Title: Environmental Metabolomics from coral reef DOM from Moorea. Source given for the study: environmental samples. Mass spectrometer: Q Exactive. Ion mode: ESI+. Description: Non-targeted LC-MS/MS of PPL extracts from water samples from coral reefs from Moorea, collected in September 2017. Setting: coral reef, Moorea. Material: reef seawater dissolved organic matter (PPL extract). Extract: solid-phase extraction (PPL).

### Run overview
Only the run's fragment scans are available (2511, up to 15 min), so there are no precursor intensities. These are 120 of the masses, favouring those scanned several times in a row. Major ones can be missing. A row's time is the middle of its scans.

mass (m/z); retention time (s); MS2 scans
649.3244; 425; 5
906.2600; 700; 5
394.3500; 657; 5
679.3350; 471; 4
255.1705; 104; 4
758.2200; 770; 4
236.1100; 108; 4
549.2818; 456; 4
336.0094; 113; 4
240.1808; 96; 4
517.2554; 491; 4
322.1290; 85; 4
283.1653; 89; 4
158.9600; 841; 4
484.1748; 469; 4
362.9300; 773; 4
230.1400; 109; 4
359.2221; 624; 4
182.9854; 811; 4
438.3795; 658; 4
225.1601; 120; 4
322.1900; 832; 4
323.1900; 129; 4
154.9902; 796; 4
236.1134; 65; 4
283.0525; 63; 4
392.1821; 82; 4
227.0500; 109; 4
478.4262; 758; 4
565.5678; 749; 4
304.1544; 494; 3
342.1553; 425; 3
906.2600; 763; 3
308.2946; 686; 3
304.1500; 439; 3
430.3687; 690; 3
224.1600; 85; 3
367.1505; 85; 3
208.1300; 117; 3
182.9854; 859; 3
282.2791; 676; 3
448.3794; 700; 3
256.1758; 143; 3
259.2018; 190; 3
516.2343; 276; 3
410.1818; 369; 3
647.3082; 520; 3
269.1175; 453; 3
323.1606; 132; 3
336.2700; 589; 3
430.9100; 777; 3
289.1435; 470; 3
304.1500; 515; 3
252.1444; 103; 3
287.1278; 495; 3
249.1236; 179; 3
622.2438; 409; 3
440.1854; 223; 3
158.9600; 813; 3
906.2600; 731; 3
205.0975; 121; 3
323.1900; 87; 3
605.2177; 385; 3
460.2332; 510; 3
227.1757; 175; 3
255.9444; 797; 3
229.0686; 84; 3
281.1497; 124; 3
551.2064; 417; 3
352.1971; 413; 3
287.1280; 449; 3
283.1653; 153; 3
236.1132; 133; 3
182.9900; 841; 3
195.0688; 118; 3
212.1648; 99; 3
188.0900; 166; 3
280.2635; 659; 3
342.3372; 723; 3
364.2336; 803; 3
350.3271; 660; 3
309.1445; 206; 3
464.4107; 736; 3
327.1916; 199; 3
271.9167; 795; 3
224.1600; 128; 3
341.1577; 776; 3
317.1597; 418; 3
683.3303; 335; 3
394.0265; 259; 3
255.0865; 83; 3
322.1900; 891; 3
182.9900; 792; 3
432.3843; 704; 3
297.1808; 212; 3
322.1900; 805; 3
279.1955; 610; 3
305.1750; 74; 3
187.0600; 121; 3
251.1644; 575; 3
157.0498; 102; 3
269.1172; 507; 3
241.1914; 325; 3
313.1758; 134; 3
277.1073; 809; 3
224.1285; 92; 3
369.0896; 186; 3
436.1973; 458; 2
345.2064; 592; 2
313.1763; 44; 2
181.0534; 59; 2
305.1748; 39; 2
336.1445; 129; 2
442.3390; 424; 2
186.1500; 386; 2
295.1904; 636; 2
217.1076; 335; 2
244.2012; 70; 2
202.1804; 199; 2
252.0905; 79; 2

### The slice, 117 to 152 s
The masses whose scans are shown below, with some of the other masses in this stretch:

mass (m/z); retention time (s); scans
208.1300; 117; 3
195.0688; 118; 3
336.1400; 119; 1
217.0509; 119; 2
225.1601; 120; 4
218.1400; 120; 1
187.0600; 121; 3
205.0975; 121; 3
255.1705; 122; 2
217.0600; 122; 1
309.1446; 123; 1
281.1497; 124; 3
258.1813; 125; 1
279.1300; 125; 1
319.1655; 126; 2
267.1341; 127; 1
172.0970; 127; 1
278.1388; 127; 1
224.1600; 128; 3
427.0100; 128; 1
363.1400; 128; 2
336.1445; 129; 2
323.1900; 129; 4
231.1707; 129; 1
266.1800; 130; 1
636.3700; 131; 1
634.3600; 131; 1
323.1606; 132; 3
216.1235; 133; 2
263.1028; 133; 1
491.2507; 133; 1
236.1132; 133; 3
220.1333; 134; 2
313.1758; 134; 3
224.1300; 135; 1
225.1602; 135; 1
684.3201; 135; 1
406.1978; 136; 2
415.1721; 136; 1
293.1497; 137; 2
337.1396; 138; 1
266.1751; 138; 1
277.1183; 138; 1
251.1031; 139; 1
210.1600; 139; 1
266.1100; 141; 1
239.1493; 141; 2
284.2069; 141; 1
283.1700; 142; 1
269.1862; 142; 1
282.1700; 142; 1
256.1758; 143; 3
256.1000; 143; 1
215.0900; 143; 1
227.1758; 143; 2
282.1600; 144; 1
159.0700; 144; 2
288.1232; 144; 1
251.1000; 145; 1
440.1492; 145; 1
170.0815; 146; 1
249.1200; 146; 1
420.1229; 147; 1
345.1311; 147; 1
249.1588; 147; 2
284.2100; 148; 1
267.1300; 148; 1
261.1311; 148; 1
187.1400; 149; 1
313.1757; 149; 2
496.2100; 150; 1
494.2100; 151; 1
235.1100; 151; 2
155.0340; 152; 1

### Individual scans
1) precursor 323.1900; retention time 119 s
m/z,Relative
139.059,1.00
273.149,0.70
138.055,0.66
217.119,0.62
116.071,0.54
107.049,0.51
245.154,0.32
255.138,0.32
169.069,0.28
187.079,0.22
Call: Fragments with one fitting formula: 116.071 C5H10NO2+, 107.049 C7H7O+. Formula: undetermined. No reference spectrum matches.

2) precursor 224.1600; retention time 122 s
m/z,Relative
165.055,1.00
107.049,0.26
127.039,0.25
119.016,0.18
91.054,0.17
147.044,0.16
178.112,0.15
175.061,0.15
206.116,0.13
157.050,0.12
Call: Formula: undetermined. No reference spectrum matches.

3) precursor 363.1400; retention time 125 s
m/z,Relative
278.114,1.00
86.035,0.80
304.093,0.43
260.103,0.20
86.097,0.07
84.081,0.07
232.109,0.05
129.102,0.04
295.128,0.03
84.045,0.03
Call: Fragments with one fitting formula: 86.097 C5H12N+, 84.081 C5H10N+. Formula: undetermined. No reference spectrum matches.

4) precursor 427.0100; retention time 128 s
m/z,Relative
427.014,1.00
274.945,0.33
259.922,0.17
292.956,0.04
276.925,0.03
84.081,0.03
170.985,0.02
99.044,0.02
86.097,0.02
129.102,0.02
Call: Fragments with one fitting formula: 129.102 C6H13N2O+, 99.044 C5H7O2+, 86.097 C5H12N+, 84.081 C5H10N+. Formula: undetermined. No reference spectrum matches.

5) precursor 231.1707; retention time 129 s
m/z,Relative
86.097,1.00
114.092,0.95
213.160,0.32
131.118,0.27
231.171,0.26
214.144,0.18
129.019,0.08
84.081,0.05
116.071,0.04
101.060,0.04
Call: Ion C11H23N2O3+, likely [M+H]+ of C11H22N2O3; structure open. (p = 0.86).
Peaks: m/z 84.081 C5H10N+ | m/z 86.097 C5H12N+ | m/z 114.092 C6H12NO+ | m/z 116.071 C5H10NO2+ | m/z 131.118 C6H15N2O+ | m/z 213.160 C11H21N2O2+ | m/z 214.144 C11H20NO3+ | m/z 231.171 precursor

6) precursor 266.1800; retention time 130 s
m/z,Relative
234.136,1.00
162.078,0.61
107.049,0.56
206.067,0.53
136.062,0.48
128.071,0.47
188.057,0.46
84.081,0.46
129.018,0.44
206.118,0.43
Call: Formula: undetermined. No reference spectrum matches.

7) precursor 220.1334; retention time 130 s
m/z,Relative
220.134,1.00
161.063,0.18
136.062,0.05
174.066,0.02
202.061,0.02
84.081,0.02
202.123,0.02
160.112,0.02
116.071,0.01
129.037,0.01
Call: Ion formula probably C13H18NO2+.

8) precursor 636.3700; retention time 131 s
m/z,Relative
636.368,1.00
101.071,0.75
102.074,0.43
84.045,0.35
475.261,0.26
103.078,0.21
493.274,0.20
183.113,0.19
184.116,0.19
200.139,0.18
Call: Fragments with one fitting formula: 101.071 C4H9N2O+, 84.045 C4H6NO+. Possible markers: 84.045 (glutamate or glutamine fragment). Formula: undetermined. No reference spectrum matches.

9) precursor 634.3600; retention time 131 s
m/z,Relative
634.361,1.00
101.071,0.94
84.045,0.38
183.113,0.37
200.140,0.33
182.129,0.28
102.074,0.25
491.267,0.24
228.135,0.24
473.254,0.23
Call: Fragments with one fitting formula: 101.071 C4H9N2O+, 84.045 C4H6NO+. Possible markers: 84.045 (glutamate or glutamine fragment). Formula: undetermined. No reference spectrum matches.

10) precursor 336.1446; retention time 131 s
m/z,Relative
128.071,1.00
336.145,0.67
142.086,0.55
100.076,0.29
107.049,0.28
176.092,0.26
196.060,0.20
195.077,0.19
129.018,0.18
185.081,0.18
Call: Ion C17H22NO6+, likely [M+H]+ of C17H21NO6; structure open. (p = 0.83).
Peaks: m/z 100.076 C5H10NO+ | m/z 107.049 C7H7O+ | m/z 128.071 C6H10NO2+ | m/z 129.018 C5H5O4+ | m/z 142.086 C7H12NO2+ | m/z 176.092 C7H14NO4+ | m/z 185.081 C9H13O4+ | m/z 196.060 C9H10NO4+ | m/z 336.145 precursor

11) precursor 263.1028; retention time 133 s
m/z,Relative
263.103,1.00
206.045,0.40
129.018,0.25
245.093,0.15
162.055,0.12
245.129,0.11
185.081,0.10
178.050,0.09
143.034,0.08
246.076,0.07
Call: The ion is C13H15N2O4+. (p = 0.99).
Peaks: m/z 129.018 C5H5O4+ | m/z 143.034 C6H7O4+ | m/z 162.055 C9H8NO2+ | m/z 178.050 C9H8NO3+ | m/z 185.081 C9H13O4+ | m/z 206.045 C10H8NO4+ | m/z 245.093 C13H13N2O3+ | m/z 246.076 C13H12NO4+ | m/z 263.103 precursor

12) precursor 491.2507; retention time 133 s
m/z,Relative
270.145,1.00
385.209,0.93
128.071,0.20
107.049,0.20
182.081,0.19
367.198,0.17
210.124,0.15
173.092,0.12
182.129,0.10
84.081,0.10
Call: Ion formula probably C24H35N4O7+. (p = 0.57).
Peaks: m/z 84.081 C5H10N+ | m/z 107.049 C7H7O+ | m/z 128.071 C6H10NO2+ | m/z 173.092 C7H13N2O3+ | m/z 182.081 C9H12NO3+ | m/z 182.129 C9H16N3O+ | m/z 210.124 C10H16N3O2+ | m/z 270.145 C12H20N3O4+ | m/z 367.198 C17H27N4O5+ | m/z 385.209 C17H29N4O6+

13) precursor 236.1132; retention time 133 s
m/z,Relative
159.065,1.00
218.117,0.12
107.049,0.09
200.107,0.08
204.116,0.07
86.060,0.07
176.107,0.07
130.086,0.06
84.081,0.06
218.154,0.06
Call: [M+NH4]+ of C9H14O6, probably triacetin, CC(=O)OCC(COC(C)=O)OC(C)=O. (p = 0.76).
Peaks: m/z 107.049 C7H7O+ | m/z 159.065 C7H11O4+
Possible structures for C9H14O6 [M+NH4]+ (probability): 0.76 triacetin, CC(=O)OCC(COC(C)=O)OC(C)=O | 0.04 1,1-diacetyloxypropan-2-yl acetate, CC(=O)OC(C)C(OC(C)=O)OC(C)=O | 0.20 other

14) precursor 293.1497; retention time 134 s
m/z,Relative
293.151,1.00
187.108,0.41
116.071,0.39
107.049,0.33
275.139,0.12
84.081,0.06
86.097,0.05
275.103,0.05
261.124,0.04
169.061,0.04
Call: Tentatively CC(NCc1ccccc1O)C(=O)N1CCCC1C(=O)O or a related isomer (C15H20N2O4, [M+H]+). (p = 0.50).
Peaks: m/z 84.081 C5H10N+ | m/z 86.097 C5H12N+ | m/z 107.049 C7H7O+ | m/z 116.071 C5H10NO2+ | m/z 169.061 C7H9N2O3+ | m/z 187.108 C8H15N2O3+ | m/z 261.124 C14H17N2O3+ | m/z 275.139 C15H19N2O3+ | m/z 293.151 precursor
Possible structures for C15H20N2O4 [M+H]+ (probability): 0.16 CC(NCc1ccccc1O)C(=O)N1CCCC1C(=O)O | 0.84 other

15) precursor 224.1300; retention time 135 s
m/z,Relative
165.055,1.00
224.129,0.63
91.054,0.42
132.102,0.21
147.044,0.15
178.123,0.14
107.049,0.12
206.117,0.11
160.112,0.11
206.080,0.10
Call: The ion is C12H18NO3+. (p = 0.91).
Peaks: m/z 91.054 C7H7+ | m/z 107.049 C7H7O+ | m/z 132.102 C6H14NO2+ | m/z 147.044 C9H7O2+ | m/z 160.112 C11H14N+ | m/z 165.055 C9H9O3+ | m/z 178.123 C11H16NO+ | m/z 224.129 precursor

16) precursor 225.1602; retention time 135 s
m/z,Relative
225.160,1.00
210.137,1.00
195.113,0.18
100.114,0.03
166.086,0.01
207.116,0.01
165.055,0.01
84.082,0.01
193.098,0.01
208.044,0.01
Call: Ion formula probably C12H21N2O2+. (p = 0.70).
Peaks: m/z 195.113 C10H15N2O2+ | m/z 210.137 C11H18N2O2+• | m/z 225.160 precursor

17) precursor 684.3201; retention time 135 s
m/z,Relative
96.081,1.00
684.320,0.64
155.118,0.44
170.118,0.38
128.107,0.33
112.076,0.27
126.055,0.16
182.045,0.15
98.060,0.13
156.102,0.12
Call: Candidate ion formulas, none certain: C28H50N3O16+ 0.52. Top candidate: [M+H]+ of C28H49N3O16. If C28H50N3O16+: assigned ions: 182.045 C8H8NO4+, 170.118 C9H16NO2+, 156.102 C8H14NO2+, 155.118 C8H15N2O+, 128.107 C7H14NO+, 126.055 C6H8NO2+, 112.076 C6H10NO+, 98.060 C5H8NO+, 96.081 C6H10N+. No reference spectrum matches.

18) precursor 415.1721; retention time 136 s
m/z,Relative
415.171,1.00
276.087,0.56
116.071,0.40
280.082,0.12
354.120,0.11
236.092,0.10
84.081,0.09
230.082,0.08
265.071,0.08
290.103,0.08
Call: Reads as metal adduct ion. (p = 0.56)

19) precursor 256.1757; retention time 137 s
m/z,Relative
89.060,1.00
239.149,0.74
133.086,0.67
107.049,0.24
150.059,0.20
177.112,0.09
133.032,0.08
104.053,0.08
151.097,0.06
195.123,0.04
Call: [M+NH4]+ of C10H22O6, probably pentaethylene glycol, OCCOCCOCCOCCOCCO. (p = 0.89).
Peaks: m/z 89.060 C4H9O2+ (piece *CCOCCO) | m/z 107.049 C7H7O+ | m/z 133.086 C6H13O3+ (piece *CCOCCOCCO) | m/z 151.097 C6H15O4+ (piece *OCCOCCOCCO) | m/z 177.112 C8H17O4+ (piece *CCOCCOCCOCCO) | m/z 195.123 C8H19O5+ (piece *OCCOCCOCCOCCO) | m/z 239.149 C10H23O6+
Possible structures for C10H22O6 [M+NH4]+ (probability): 0.89 pentaethylene glycol, OCCOCCOCCOCCOCCO | 0.11 other

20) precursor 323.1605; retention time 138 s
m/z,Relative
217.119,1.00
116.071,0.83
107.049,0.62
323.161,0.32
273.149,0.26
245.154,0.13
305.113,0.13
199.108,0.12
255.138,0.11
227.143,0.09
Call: Ion C16H23N2O5+, likely [M+H]+ of C16H22N2O5; structure open. (p = 0.95).
Peaks: m/z 107.049 C7H7O+ | m/z 116.071 C5H10NO2+ | m/z 199.108 C9H15N2O3+ | m/z 217.119 C9H17N2O4+ | m/z 323.161 precursor

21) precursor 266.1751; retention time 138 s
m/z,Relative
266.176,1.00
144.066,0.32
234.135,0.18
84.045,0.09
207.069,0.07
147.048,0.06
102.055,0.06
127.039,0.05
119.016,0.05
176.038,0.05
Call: Ion formula probably C15H24NO3+. (p = 0.82).
Peaks: m/z 84.045 C4H6NO+ | m/z 102.055 C4H8NO2+ | m/z 127.039 C6H7O3+ | m/z 144.066 C6H10NO3+ | m/z 266.176 precursor

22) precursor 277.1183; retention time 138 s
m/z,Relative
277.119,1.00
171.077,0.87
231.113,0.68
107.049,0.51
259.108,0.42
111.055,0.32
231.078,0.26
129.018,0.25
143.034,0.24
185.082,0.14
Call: The ion is C14H17N2O4+. (p = 0.99).
Peaks: m/z 107.049 C7H7O+ | m/z 111.055 C5H7N2O+ | m/z 129.018 C5H5O4+ | m/z 143.034 C6H7O4+ | m/z 171.077 C7H11N2O3+ | m/z 231.113 C13H15N2O2+ | m/z 259.108 C14H15N2O3+ | m/z 277.119 precursor

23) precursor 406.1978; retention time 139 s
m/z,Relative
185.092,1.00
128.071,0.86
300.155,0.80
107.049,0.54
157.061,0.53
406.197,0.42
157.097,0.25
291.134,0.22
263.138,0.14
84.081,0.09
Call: Candidate ion formulas, none certain: C20H28N3O6+ 0.60. Top candidate: [M+H]+ of C20H27N3O6. If C20H28N3O6+: fragment formulas: 300.155 C13H22N3O5+, 291.134 C15H19N2O4+, 263.138 C14H19N2O3+, 185.092 C8H13N2O3+, 157.097 C7H13N2O2+, 157.061 C6H9N2O3+, 128.071 C6H10NO2+, 107.049 C7H7O+, 84.081 C5H10N+. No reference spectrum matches.

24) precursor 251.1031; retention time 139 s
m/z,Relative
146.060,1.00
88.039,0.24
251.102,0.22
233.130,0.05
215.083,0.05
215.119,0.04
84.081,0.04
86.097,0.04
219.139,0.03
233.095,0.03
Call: Ion C12H15N2O4+, likely [M+H]+ of C12H14N2O4; structure open. (p = 0.78).
Peaks: m/z 88.039 C3H6NO2+ | m/z 146.060 C9H8NO+ | m/z 215.083 C12H11N2O2+ | m/z 251.102 precursor
Possible structures for C12H14N2O4 [M+H]+ (probability): 0.10 COC(=O)C(N)CC1(O)C(=O)Nc2ccccc21 (in silico) | 0.90 other

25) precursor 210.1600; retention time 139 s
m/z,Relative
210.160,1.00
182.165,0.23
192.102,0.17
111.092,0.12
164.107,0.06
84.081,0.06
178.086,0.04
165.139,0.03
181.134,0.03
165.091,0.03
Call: Ion formula probably C11H20N3O+. Another ion of the same compound would help confirm this. (p = 0.56).
Peaks: m/z 84.081 C5H10N+ | m/z 111.092 C6H11N2+ | m/z 164.107 C10H14NO+ | m/z 165.139 C10H17N2+ | m/z 181.134 C10H17N2O+ | m/z 182.165 C10H20N3+ | m/z 210.160 precursor

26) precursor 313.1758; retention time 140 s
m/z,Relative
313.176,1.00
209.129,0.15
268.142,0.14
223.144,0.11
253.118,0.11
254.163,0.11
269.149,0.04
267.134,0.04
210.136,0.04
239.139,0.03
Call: Ion formula probably C15H25N2O5+. (p = 0.75).
Peaks: m/z 209.129 C11H17N2O2+ | m/z 210.136 C11H18N2O2+• | m/z 223.144 C12H19N2O2+ | m/z 239.139 C12H19N2O3+ | m/z 253.118 C12H17N2O4+ | m/z 254.163 C13H22N2O3+• | m/z 267.134 C13H19N2O4+ | m/z 268.142 C13H20N2O4+• | m/z 269.149 C13H21N2O4+ | m/z 313.176 precursor

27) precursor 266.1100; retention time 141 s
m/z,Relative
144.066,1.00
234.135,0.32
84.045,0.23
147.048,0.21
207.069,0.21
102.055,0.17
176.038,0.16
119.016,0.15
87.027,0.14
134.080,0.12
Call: Fragments with one fitting formula: 144.066 C6H10NO3+, 102.055 C4H8NO2+, 84.045 C4H6NO+. Possible markers: 84.045 (glutamate or glutamine fragment). Formula: undetermined. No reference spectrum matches.

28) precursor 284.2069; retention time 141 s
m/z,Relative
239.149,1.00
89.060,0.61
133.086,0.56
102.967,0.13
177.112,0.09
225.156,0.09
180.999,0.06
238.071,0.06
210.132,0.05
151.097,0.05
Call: [M+NH4]+ of C12H26O6; best candidate, uncertain: 3,6,9,12,15-Pentaoxaheptadecan-1-ol, CCOCCOCCOCCOCCOCCO. (p = 0.52).
Peaks: m/z 89.060 C4H9O2+ | m/z 133.086 C6H13O3+ | m/z 151.097 C6H15O4+ | m/z 239.149 C10H23O6+
Possible structures for C12H26O6 [M+NH4]+ (probability): 0.52 3,6,9,12,15-Pentaoxaheptadecan-1-ol, CCOCCOCCOCCOCCOCCO | 0.48 other

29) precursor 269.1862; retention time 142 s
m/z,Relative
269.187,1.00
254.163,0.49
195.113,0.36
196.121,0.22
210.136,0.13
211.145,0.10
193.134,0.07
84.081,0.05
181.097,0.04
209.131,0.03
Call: Ion formula probably C14H25N2O3+. (p = 0.72).
Peaks: m/z 84.081 C5H10N+ | m/z 181.097 C9H13N2O2+ | m/z 193.134 C11H17N2O+ | m/z 195.113 C10H15N2O2+ | m/z 196.121 C10H16N2O2+• | m/z 210.136 C11H18N2O2+• | m/z 211.145 C11H19N2O2+ | m/z 254.163 C13H22N2O3+• | m/z 269.187 precursor

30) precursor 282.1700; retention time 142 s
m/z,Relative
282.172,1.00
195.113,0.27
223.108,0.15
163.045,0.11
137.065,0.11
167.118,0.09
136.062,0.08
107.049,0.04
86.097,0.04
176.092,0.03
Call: Ion formula probably C15H24NO4+.

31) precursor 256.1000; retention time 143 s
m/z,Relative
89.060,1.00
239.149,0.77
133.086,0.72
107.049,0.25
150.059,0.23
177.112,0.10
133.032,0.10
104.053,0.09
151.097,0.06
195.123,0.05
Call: Fragments with one fitting formula: 107.049 C7H7O+, 89.060 C4H9O2+. Possible markers: 89.060 (polyethylene glycol unit). Formula: undetermined. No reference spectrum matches.

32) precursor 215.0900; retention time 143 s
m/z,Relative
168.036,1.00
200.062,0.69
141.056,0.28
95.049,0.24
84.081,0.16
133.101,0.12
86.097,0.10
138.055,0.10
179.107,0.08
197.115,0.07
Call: Fragments with one fitting formula: 138.055 C7H8NO2+, 95.049 C6H7O+, 84.081 C5H10N+. Possible markers: 84.081 (lysine or pipecolate immonium). Formula: undetermined. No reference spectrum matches.

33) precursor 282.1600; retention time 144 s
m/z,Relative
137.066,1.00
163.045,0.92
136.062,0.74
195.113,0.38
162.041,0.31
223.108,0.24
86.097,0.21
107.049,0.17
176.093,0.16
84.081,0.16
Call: Fragments with one fitting formula: 107.049 C7H7O+, 86.097 C5H12N+, 84.081 C5H10N+. Possible markers: 86.097 (leucine or isoleucine immonium), 84.081 (lysine or pipecolate immonium). Formula: undetermined. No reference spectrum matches.

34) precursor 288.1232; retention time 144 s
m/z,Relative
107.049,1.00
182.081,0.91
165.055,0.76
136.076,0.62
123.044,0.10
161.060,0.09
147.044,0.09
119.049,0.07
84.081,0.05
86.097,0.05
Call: Ion C16H18NO4+, likely [M+H]+ of C16H17NO4; structure open. (p = 0.98).
Peaks: m/z 84.081 C5H10N+ | m/z 86.097 C5H12N+ | m/z 107.049 C7H7O+ | m/z 119.049 C8H7O+ | m/z 123.044 C7H7O2+ | m/z 136.076 C8H10NO+ | m/z 147.044 C9H7O2+ | m/z 161.060 C10H9O2+ | m/z 165.055 C9H9O3+ | m/z 182.081 C9H12NO3+

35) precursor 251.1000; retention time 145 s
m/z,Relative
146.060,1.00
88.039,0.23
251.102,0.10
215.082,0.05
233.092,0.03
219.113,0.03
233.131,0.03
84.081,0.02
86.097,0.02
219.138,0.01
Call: Ion C12H15N2O4+, likely [M+H]+ of C12H14N2O4; structure open. (p = 0.73).
Peaks: m/z 88.039 C3H6NO2+ | m/z 146.060 C9H8NO+ | m/z 215.082 C12H11N2O2+ | m/z 251.102 precursor
Possible structures for C12H14N2O4 [M+H]+ (probability): 0.13 2-acetamido-4-(2-aminophenyl)-4-oxobutanoic acid, CC(=O)NC(CC(=O)c1ccccc1N)C(=O)O | 0.87 other

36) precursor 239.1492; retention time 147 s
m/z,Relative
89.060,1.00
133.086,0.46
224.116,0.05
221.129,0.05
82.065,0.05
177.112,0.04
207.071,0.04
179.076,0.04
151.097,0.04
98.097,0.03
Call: Comes out with scan 19, and together they fit one molecule, C10H22O6, as [M+NH4]+ there and [M+H]+ here. [M+H]+ of C10H22O6, probably pentaethylene glycol, OCCOCCOCCOCCOCCO. (p = 0.82). Likely class: Organooxygen compounds.
Peaks: m/z 89.060 C4H9O2+ (piece *CCOCCO) | m/z 133.086 C6H13O3+ (piece *CCOCCOCCO) | m/z 177.112 C8H17O4+ (piece *CCOCCOCCOCCO)
Possible structures for C10H22O6 [M+H]+ (probability): 0.82 pentaethylene glycol, OCCOCCOCCOCCOCCO | 0.18 other

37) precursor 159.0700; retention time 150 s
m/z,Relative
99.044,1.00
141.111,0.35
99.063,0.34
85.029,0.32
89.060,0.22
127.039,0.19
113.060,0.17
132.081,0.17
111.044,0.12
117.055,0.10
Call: Reads as inorganic or metal-containing ion. This scan alone may not settle the call. (p = 0.78)

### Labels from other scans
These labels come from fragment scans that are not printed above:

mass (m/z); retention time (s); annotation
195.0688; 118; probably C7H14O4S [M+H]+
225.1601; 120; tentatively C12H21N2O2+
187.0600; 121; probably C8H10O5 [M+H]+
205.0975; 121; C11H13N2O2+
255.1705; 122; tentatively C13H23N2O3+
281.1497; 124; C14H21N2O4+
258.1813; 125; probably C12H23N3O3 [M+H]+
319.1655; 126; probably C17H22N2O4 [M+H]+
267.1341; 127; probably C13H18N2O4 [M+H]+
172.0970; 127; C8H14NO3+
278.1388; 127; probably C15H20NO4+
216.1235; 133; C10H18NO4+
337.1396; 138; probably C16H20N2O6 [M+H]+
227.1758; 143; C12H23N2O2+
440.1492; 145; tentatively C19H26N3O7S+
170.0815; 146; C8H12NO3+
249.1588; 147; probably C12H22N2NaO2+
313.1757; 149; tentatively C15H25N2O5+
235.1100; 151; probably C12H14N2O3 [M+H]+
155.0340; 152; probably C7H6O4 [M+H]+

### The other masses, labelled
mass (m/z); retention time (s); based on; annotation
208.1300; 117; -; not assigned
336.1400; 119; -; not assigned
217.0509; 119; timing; probably [M+Na]+ of the molecule that gives 195.0688 (C7H14O4S)
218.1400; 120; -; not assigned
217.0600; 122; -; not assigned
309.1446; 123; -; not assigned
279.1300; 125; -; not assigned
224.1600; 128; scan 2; not assigned
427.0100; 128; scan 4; not assigned
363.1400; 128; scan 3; not assigned
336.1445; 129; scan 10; probably C17H21NO6 [M+H]+
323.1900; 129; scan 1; not assigned
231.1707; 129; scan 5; probably C11H22N2O3 [M+H]+
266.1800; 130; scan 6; not assigned
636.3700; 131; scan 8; not assigned
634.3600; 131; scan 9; not assigned
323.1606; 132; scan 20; probably C16H22N2O5 [M+H]+
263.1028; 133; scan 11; C13H15N2O4+
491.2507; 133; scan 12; tentatively C24H35N4O7+
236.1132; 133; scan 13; likely triacetin, C9H14O6 [M+NH4]+
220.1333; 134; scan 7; tentatively C13H18NO2+
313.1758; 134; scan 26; tentatively C15H25N2O5+
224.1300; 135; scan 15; C12H18NO3+
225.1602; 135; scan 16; tentatively C12H21N2O2+
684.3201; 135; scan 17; not assigned
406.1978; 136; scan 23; not assigned
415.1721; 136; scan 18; probably a metal adduct ion
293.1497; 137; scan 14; tentatively CC(NCc1ccccc1O)C(=O)N1CCCC1C(=O)O or an isomer, C15H20N2O4 [M+H]+
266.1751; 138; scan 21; tentatively C15H24NO3+
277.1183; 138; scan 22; C14H17N2O4+
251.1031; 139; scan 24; probably C12H14N2O4 [M+H]+
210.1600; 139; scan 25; tentatively C11H20N3O+
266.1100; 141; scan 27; not assigned
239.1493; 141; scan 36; likely pentaethylene glycol, C10H22O6 [M+H]+, usually a lab contaminant
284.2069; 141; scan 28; tentatively 3,6,9,12,15-Pentaoxaheptadecan-1-ol, C12H26O6 [M+NH4]+, usually a lab contaminant
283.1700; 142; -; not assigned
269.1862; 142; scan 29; tentatively C14H25N2O3+
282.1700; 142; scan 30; tentatively C15H24NO4+
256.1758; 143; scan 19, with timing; probably [M+NH4]+ of the molecule that gives 239.1493 (likely pentaethylene glycol), usually a lab contaminant
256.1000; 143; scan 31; not assigned
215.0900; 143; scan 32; not assigned
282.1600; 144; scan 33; not assigned
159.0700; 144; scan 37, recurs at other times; probably an inorganic or metal-containing ion (perhaps background, or a peak's tail)
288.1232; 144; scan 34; probably C16H17NO4 [M+H]+
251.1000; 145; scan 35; probably C12H14N2O4 [M+H]+
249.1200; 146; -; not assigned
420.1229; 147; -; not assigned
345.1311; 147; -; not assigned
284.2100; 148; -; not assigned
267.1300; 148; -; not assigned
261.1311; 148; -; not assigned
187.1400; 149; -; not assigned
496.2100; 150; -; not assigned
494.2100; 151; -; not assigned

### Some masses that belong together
- At 118 s, 2 masses probably come from one molecule, C7H14O4S: 195.0688 [M+H]+ and 217.0509 [M+Na]+.
- At 141 s, 2 masses probably come from one molecule, likely pentaethylene glycol (C10H22O6), usually a lab contaminant: 239.1493 [M+H]+ and 256.1758 [M+NH4]+.